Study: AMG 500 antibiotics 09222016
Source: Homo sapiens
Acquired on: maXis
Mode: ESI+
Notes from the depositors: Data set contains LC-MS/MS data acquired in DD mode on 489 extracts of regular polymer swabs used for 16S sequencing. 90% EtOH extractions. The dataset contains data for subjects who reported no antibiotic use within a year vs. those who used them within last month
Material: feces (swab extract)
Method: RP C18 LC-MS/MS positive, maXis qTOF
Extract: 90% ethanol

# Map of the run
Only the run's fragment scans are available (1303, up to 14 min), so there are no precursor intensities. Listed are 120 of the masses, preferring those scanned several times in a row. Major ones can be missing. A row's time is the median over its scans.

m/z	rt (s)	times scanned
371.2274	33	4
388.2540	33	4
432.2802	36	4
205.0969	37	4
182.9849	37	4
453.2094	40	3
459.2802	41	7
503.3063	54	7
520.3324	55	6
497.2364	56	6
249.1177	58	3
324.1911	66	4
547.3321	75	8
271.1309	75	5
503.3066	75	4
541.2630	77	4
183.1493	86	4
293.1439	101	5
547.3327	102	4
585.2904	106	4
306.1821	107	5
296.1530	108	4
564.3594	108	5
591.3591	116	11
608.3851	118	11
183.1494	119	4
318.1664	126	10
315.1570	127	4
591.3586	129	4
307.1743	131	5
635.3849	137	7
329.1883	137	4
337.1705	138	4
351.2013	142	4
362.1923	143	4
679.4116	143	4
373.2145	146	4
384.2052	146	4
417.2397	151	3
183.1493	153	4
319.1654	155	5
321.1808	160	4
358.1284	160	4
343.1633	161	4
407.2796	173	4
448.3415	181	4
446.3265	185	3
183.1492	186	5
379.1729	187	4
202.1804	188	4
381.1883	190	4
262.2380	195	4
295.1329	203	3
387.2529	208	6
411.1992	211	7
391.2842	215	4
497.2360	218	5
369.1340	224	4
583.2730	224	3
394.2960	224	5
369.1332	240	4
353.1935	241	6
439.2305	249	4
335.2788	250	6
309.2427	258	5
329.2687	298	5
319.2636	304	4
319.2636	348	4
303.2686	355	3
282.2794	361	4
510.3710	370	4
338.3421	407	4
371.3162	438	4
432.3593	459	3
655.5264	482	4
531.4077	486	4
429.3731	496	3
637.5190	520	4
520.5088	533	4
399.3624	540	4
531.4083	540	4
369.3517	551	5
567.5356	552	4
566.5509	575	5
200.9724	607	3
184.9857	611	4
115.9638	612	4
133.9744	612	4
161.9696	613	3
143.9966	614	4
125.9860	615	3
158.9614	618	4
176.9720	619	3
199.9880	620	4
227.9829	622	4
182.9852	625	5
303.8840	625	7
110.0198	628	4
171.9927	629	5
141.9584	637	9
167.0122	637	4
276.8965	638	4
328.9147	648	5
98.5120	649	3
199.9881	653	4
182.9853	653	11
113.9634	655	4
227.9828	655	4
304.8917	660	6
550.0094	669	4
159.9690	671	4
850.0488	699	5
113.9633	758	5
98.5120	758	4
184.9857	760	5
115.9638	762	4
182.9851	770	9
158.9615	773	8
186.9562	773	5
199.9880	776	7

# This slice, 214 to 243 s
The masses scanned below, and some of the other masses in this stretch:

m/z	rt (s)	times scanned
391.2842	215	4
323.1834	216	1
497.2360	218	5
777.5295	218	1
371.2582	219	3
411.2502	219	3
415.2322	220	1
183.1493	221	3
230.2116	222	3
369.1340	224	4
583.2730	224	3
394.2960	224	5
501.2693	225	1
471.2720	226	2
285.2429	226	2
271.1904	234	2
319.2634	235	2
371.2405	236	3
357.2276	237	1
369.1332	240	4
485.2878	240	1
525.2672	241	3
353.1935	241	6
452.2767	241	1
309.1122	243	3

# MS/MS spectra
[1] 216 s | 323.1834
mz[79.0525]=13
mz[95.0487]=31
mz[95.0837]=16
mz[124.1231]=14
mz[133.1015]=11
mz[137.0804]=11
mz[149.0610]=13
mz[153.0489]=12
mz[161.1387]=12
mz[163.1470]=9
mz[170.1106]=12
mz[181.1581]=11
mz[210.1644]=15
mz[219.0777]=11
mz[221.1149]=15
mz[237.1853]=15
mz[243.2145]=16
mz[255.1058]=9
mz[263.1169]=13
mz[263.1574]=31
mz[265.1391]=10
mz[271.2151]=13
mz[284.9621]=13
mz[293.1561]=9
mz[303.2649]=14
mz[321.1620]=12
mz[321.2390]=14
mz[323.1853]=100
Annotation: Fragments with one fitting formula: 161.1387 C6H17N4O+, 133.1015 C10H13+.

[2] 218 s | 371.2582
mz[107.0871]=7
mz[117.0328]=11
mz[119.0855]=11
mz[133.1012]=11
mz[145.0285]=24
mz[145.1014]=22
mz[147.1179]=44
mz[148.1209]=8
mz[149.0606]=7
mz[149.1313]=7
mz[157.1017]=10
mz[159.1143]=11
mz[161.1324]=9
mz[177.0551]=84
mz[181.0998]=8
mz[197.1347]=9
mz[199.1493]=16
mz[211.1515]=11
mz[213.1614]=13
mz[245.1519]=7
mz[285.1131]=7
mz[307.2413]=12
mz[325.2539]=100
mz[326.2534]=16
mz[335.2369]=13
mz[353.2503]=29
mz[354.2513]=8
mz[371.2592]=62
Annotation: Ion formula C24H35O3+; adduct and structure open.
Annotated peaks:
117.0328 = C8H5O+
119.0855 = C9H11+
133.1012 = C10H13+
145.0285 = C9H5O2+
145.1014 = C11H13+
149.0606 = C9H9O2+
157.1017 = C12H13+
161.1324 = C12H17+
177.0551 = C10H9O3+ (C14H26 lost)
199.1493 = C15H19+ (C9H16O3 lost)
245.1519 = C16H21O2+ (C8H14O lost)
307.2413 = C23H31+ (CH2O2 + H2O lost)
325.2539 = C23H33O+ (CH2O2 lost)
335.2369 = C24H31O+ (2 H2O lost)
371.2592 = precursor

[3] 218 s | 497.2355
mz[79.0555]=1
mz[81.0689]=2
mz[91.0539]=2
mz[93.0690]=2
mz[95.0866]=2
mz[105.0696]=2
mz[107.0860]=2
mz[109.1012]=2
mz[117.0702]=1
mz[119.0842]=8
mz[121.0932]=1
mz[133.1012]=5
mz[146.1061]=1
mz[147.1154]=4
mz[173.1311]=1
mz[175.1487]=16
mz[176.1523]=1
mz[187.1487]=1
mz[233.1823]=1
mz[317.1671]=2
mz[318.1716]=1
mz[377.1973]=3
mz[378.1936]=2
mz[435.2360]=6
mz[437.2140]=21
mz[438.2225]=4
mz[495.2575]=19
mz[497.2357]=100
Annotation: Best ion formula, uncertain: C23H38NaO10+.
Annotated peaks:
81.0689 = C6H9+
91.0539 = C7H7+
93.0690 = C7H9+
105.0696 = C8H9+
107.0860 = C8H11+
109.1012 = C8H13+
117.0702 = C9H9+
133.1012 = C10H13+
175.1487 = C13H19+
187.1487 = C14H19+
377.1973 = C21H29O6+
435.2360 = C22H36NaO7+ (CH2O3 lost)
437.2140 = C21H34NaO8+ (C2H4O2 lost)
497.2357 = precursor

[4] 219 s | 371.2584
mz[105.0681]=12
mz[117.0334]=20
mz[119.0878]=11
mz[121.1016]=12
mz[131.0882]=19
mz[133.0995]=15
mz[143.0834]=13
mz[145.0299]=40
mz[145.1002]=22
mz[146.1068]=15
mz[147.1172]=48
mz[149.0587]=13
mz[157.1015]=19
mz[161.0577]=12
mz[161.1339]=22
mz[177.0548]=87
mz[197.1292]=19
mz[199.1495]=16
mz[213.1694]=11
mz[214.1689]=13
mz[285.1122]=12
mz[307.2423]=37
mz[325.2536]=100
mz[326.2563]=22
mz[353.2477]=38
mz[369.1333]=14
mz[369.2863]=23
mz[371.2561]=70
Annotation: Ion formula C24H35O3+; adduct and structure open.
Annotated peaks:
117.0334 = C8H5O+
121.1016 = C9H13+
145.1002 = C11H13+
147.1172 = C11H15+
149.0587 = C9H9O2+
157.1015 = C12H13+
177.0548 = C10H9O3+ (C14H26 lost)
307.2423 = C23H31+ (CH2O2 + H2O lost)
325.2536 = C23H33O+ (CH2O2 lost)
353.2477 = C24H33O2+ (H2O lost)
371.2561 = precursor

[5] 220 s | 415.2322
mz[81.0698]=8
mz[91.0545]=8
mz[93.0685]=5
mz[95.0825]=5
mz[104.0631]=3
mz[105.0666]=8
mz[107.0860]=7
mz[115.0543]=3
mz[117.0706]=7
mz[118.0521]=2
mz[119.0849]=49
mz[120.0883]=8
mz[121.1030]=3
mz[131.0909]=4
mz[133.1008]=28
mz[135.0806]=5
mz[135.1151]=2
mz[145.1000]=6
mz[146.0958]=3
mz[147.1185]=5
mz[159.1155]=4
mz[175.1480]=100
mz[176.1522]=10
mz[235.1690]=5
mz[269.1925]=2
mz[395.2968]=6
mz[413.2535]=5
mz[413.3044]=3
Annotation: Likely formula C21H34O8 ([M+H]+, ion C21H35O8+).
Annotated peaks:
81.0698 = C6H9+
91.0545 = C7H7+
107.0860 = C8H11+
117.0706 = C9H9+
119.0849 = C9H11+
133.1008 = C10H13+
135.0806 = C9H11O+
145.1000 = C11H13+
175.1480 = C13H19+
235.1690 = C15H23O2+ (C6H12O6 lost)
Structure candidates for C21H34O8 [M+H]+, most likely first:
CC(=O)OC(C)C=CC1=C(C)CC(OC2OC(CO)C(O)C(O)C2O)CC1(C)C (in silico) (0.11)
something else (0.89)

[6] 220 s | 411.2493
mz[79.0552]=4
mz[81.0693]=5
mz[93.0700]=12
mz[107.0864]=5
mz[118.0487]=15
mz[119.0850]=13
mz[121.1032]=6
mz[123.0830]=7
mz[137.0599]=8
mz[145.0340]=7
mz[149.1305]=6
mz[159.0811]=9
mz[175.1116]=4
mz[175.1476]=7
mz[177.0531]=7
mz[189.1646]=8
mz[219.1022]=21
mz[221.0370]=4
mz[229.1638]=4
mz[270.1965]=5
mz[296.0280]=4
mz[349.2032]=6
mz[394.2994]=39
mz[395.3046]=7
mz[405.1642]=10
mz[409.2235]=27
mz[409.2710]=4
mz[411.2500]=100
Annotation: Best ion formula, uncertain: C24H36NaO4+. A better scan would help confirm this.

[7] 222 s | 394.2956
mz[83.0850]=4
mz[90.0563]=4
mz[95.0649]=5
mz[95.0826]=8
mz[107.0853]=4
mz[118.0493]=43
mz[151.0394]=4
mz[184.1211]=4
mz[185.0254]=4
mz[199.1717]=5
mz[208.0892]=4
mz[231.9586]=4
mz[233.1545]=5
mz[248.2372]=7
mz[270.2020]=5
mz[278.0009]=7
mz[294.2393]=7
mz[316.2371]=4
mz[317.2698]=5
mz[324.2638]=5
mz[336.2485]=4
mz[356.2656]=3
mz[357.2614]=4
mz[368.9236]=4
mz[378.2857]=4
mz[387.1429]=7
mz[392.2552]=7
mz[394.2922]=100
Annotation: Best ion formula, uncertain: C23H40NO4+.
Annotated peaks:
83.0850 = C6H11+
107.0853 = C8H11+
118.0493 = C4H8NO3+
151.0394 = C8H7O3+
233.1545 = C15H21O2+ (C8H19NO2 lost)
248.2372 = C17H30N+ (C6H10O4 lost)
317.2698 = C18H37O4+ (C5H3N lost)
394.2922 = precursor

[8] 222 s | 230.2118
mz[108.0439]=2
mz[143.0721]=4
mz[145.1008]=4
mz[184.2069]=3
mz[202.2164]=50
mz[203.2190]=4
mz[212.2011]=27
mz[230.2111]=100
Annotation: Likely formula C13H27NO2 ([M+H]+, ion C13H28NO2+).
Annotated peaks:
184.2069 = C12H26N+ (CH2O2 lost)
202.2164 = C12H28NO+ (CO lost)
212.2011 = C13H26NO+ (H2O lost)
230.2111 = precursor

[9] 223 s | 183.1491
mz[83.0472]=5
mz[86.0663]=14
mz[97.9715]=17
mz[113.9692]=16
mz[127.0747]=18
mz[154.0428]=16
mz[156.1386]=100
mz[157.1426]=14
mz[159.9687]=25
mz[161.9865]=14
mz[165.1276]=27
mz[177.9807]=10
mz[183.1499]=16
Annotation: Best ion formula, uncertain: C10H19N2O+.

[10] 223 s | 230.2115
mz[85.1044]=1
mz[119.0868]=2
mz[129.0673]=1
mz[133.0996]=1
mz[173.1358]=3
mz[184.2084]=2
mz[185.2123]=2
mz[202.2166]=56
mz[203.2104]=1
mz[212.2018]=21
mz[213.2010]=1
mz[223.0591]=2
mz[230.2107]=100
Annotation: Likely formula C13H27NO2 ([M+H]+, ion C13H28NO2+). A better scan would help confirm this.
Annotated peaks:
202.2166 = C12H28NO+ (CO lost)
212.2018 = C13H26NO+ (H2O lost)
230.2107 = precursor

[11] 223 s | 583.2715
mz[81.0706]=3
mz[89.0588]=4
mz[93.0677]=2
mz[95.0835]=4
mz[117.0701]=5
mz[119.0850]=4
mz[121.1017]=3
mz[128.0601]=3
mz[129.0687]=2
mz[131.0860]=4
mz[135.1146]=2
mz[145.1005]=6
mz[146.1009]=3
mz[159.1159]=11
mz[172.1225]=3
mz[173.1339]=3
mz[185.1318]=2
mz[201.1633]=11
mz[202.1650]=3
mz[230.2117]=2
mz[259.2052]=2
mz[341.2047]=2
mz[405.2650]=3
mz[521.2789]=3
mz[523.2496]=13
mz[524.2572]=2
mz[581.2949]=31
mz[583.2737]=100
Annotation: Best ion formula, uncertain: C27H44NaO12+. A better scan would help confirm this.
Annotated peaks:
81.0706 = C6H9+
89.0588 = C4H9O2+
117.0701 = C9H9+
119.0850 = C9H11+
121.1017 = C9H13+
131.0860 = C10H11+
145.1005 = C11H13+
159.1159 = C12H15+
185.1318 = C14H17+
201.1633 = C15H21+
259.2052 = C18H27O+
405.2650 = C24H37O5+ (C3H7NaO7 lost)
523.2496 = C25H40NaO10+ (C2H4O2 lost)
583.2737 = precursor

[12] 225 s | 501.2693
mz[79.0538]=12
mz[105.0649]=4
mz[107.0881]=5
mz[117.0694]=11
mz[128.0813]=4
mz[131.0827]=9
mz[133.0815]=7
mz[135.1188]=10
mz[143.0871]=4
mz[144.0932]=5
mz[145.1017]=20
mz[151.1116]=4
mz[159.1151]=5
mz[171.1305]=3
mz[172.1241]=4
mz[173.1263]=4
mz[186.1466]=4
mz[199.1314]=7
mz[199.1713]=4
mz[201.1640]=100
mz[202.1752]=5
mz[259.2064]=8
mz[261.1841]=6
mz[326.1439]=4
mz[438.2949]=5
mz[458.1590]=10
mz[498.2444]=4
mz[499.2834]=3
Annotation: Best ion formula, uncertain: C25H41O10+.
Annotated peaks:
79.0538 = C6H7+
117.0694 = C9H9+
145.1017 = C11H13+
201.1640 = C15H21+
259.2064 = C18H27O+
261.1841 = C17H25O2+

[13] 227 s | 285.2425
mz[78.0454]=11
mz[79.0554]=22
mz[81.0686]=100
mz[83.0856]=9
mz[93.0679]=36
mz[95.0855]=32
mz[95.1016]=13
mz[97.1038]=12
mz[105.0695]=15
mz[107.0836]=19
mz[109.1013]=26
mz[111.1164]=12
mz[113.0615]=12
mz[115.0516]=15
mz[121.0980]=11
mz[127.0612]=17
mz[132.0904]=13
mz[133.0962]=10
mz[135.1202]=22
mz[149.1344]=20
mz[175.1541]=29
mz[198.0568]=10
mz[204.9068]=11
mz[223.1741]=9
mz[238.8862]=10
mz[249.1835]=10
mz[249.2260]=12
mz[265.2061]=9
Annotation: Ion formula C17H33O3+; adduct and structure open. Much of the strong signal is not assigned to this ion.

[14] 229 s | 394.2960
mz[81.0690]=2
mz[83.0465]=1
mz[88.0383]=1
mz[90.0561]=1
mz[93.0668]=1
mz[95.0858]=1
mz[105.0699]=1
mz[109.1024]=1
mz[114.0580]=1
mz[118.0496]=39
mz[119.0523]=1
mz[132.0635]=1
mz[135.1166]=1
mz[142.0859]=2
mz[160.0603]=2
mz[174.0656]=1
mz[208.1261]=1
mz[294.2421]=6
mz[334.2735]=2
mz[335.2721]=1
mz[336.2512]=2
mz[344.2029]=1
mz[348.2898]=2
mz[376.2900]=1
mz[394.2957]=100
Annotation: Best ion formula, uncertain: C23H40NO4+.
Annotated peaks:
81.0690 = C6H9+
118.0496 = C4H8NO3+
142.0859 = C7H12NO2+
160.0603 = C6H10NO4+
294.2421 = C18H32NO2+ (C5H8O2 lost)
334.2735 = C21H36NO2+ (C2H4O2 lost)
336.2512 = C20H34NO3+ (C3H6O lost)
348.2898 = C22H38NO2+ (CH2O2 lost)
394.2957 = precursor

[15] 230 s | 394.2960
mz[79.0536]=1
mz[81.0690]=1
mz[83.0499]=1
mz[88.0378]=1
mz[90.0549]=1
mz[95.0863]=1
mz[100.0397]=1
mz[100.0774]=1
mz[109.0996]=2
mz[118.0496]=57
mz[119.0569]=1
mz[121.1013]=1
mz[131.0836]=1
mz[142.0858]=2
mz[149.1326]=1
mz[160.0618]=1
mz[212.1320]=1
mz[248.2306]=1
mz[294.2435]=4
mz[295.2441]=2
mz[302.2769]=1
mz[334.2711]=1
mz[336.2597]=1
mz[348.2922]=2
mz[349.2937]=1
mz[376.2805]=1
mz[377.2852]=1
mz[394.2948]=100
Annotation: Best ion formula, uncertain: C23H40NO4+.
Annotated peaks:
118.0496 = C4H8NO3+
294.2435 = C18H32NO2+ (C5H8O2 lost)
394.2948 = precursor

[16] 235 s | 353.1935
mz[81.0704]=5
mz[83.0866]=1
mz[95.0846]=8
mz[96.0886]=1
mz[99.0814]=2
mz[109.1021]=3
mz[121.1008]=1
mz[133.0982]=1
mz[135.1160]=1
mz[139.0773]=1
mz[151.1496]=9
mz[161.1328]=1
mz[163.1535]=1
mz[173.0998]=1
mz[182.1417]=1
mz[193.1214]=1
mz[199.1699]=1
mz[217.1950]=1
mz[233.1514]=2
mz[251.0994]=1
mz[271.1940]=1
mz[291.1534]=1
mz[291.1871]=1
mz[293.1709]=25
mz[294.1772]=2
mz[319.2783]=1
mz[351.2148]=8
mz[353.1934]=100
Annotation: Likely formula C17H30O6 ([M+Na]+, ion C17H30NaO6+).
Annotated peaks:
81.0704 = C6H9+
95.0846 = C7H11+
99.0814 = C6H11O+
109.1021 = C8H13+
161.1328 = C12H17+
193.1214 = C12H17O2+
199.1699 = C12H23O2+ (C5H7NaO4 lost)
233.1514 = C13H22NaO2+ (C4H8O4 lost)
293.1709 = C15H26NaO4+ (C2H4O2 lost)
353.1934 = precursor
Structure candidates for C17H30O6 [M+Na]+, most likely first:
(3,7-diacetyloxy-2,8-dimethylnonan-5-yl) acetate, CC(=O)OC(CC(OC(C)=O)C(C)C)CC(OC(C)=O)C(C)C (0.11)
2,2-bis(acetyloxymethyl)nonyl acetate, CCCCCCCC(COC(C)=O)(COC(C)=O)COC(C)=O (0.11)
something else (0.78)

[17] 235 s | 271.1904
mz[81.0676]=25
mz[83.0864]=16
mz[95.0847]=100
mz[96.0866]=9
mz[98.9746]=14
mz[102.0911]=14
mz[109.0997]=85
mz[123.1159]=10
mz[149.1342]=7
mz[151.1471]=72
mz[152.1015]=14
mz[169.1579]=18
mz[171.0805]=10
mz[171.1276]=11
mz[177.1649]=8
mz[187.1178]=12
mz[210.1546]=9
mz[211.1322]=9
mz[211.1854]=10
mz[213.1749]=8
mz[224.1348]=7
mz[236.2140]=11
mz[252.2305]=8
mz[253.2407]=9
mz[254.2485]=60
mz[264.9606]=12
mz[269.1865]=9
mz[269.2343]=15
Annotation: Ion formula C15H27O4+; adduct and structure open. A better scan would help confirm this.

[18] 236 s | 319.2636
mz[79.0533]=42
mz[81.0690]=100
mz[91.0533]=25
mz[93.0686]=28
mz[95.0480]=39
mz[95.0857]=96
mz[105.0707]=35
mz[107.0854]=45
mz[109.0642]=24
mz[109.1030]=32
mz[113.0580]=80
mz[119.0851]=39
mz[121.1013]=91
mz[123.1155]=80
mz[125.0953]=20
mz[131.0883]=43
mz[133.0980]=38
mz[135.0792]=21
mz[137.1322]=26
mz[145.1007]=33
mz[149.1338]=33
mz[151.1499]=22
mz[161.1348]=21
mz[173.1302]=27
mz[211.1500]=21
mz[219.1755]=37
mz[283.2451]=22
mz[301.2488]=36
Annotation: Ion formula C21H35O2+; adduct and structure open.
Annotated peaks:
79.0533 = C6H7+
81.0690 = C6H9+
91.0533 = C7H7+
95.0480 = C6H7O+
95.0857 = C7H11+
105.0707 = C8H9+
107.0854 = C8H11+
109.0642 = C7H9O+
119.0851 = C9H11+
121.1013 = C9H13+ (C12H22O2 lost)
125.0953 = C8H13O+ (C13H22O lost)
137.1322 = C10H17+ (C11H18O2 lost)
145.1007 = C11H13+ (C10H22O2 lost)
219.1755 = C15H23O+ (C6H12O lost)
Structure candidates for C21H34O2 [M+H]+, most likely first:
1-Hydroxy-2,5,12,15-heneicosatetraen-4-one, CCCCCC=CCC=CCCCCCC=CC(=O)C=CCO (0.26)
henicosa-12,15,18-triene-2,4-dione, CCC=CCC=CCC=CCCCCCCCC(=O)CC(C)=O (0.05)
something else (0.69)

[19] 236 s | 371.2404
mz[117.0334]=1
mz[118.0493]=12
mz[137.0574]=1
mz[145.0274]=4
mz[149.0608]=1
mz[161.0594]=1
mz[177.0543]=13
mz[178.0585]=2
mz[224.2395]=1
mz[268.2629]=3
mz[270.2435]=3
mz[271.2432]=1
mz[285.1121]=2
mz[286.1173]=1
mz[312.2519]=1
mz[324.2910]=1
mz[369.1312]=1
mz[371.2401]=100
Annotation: Best ion formula, uncertain: C18H36NaO6+. This ion alone may not settle the call.

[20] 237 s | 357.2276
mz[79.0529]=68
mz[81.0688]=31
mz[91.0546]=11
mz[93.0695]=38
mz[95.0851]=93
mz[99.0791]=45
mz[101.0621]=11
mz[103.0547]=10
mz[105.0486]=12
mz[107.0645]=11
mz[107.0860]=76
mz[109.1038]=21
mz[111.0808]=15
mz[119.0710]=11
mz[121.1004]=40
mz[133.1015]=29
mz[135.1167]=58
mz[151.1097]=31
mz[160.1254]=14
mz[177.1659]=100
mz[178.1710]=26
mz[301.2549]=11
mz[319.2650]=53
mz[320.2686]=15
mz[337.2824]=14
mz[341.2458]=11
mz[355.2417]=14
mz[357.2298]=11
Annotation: Likely formula C19H32O6 ([M+H]+, ion C19H33O6+).

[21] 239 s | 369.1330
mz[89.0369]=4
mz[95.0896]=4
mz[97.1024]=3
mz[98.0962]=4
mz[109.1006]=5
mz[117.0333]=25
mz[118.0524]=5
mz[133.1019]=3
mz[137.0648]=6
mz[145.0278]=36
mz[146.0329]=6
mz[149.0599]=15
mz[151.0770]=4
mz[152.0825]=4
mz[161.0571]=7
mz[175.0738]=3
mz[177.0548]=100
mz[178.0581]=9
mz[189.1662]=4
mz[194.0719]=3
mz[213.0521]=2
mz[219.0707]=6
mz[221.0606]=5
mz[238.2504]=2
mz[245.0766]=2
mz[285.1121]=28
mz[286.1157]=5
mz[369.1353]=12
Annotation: Tentative: curcumin (C21H20O6, [M+H]+), COc1cc(C=CC(=O)CC(=O)C=Cc2ccc(O)c(OC)c2)ccc1O, or a close isomer. The isomer COc1cc(C=CC(=O)C=C(O)C=Cc2ccc(O)c(OC)c2)ccc1O fits about as well.
Annotated peaks:
117.0333 = C8H5O+
145.0278 = C9H5O2+
149.0599 = C9H9O2+
177.0548 = C10H9O3+ (C11H12O3 lost)
221.0606 = C15H9O2+ (C6H12O4 lost)
285.1121 = C17H17O4+ (C4H4O2 lost)
369.1353 = precursor

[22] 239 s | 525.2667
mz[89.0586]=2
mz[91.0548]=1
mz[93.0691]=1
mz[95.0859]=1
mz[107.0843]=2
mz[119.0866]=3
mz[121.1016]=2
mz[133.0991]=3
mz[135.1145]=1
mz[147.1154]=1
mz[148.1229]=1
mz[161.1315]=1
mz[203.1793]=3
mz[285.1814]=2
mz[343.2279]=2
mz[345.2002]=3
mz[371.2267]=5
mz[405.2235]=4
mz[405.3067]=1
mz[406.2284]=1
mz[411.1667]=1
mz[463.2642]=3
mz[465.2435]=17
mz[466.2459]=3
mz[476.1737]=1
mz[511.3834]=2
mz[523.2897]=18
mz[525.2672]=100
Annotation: Losses from the precursor: C2H4O2 to 465.2435. Fragments with one fitting formula: 121.1016 C9H13+, 95.0859 C7H11+, 93.0691 C7H9+, 91.0548 C7H7+, 89.0586 C4H9O2+.

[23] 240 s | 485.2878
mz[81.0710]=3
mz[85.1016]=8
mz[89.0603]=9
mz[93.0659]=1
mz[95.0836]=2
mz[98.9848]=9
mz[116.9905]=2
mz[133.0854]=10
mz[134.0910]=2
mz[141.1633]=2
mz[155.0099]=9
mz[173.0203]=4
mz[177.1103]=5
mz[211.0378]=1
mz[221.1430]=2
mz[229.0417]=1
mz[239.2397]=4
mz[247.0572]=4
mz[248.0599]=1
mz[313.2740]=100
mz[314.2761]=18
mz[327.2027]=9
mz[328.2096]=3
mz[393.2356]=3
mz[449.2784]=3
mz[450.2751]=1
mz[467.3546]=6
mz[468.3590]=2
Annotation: Likely the lipid LPG 16:0 (C22H45O9P, [M+H]+).
Annotated peaks:
85.1016 = C6H13+
89.0603 = C4H9O2+
98.9848 = H4O4P+
133.0854 = C6H13O3+
155.0099 = C3H8O5P+
173.0203 = C3H10O6P+
247.0572 = C6H16O8P+
313.2740 = C19H37O3+ (C3H9O6P lost)

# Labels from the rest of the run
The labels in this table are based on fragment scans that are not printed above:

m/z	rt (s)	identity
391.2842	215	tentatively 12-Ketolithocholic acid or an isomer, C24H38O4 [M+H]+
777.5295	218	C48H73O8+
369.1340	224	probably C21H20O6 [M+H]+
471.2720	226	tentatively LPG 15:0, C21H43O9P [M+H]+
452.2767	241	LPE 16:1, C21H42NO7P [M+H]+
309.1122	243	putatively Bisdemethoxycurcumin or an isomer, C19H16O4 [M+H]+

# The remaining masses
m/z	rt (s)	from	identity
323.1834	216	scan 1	not assigned
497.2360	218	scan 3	tentatively C23H38NaO10+
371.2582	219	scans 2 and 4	C24H35O3+
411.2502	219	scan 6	tentatively C24H36NaO4+
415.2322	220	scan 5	probably C21H34O8 [M+H]+
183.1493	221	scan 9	tentatively C10H19N2O+
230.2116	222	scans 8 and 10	probably C13H27NO2 [M+H]+
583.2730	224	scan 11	tentatively C27H44NaO12+
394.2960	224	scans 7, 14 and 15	tentatively C23H40NO4+
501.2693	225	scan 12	tentatively C25H41O10+
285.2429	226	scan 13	probably C17H33O3+ (the spectrum may be mixed)
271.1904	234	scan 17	probably C15H27O4+
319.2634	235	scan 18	C21H35O2+
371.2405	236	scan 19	tentatively C18H36NaO6+
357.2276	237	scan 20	probably C19H32O6 [M+H]+
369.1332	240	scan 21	tentatively curcumin or an isomer, C21H20O6 [M+H]+
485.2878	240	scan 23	likely LPG 16:0, C22H45O9P [M+H]+
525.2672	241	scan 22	not assigned
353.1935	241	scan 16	probably C17H30O6 [M+Na]+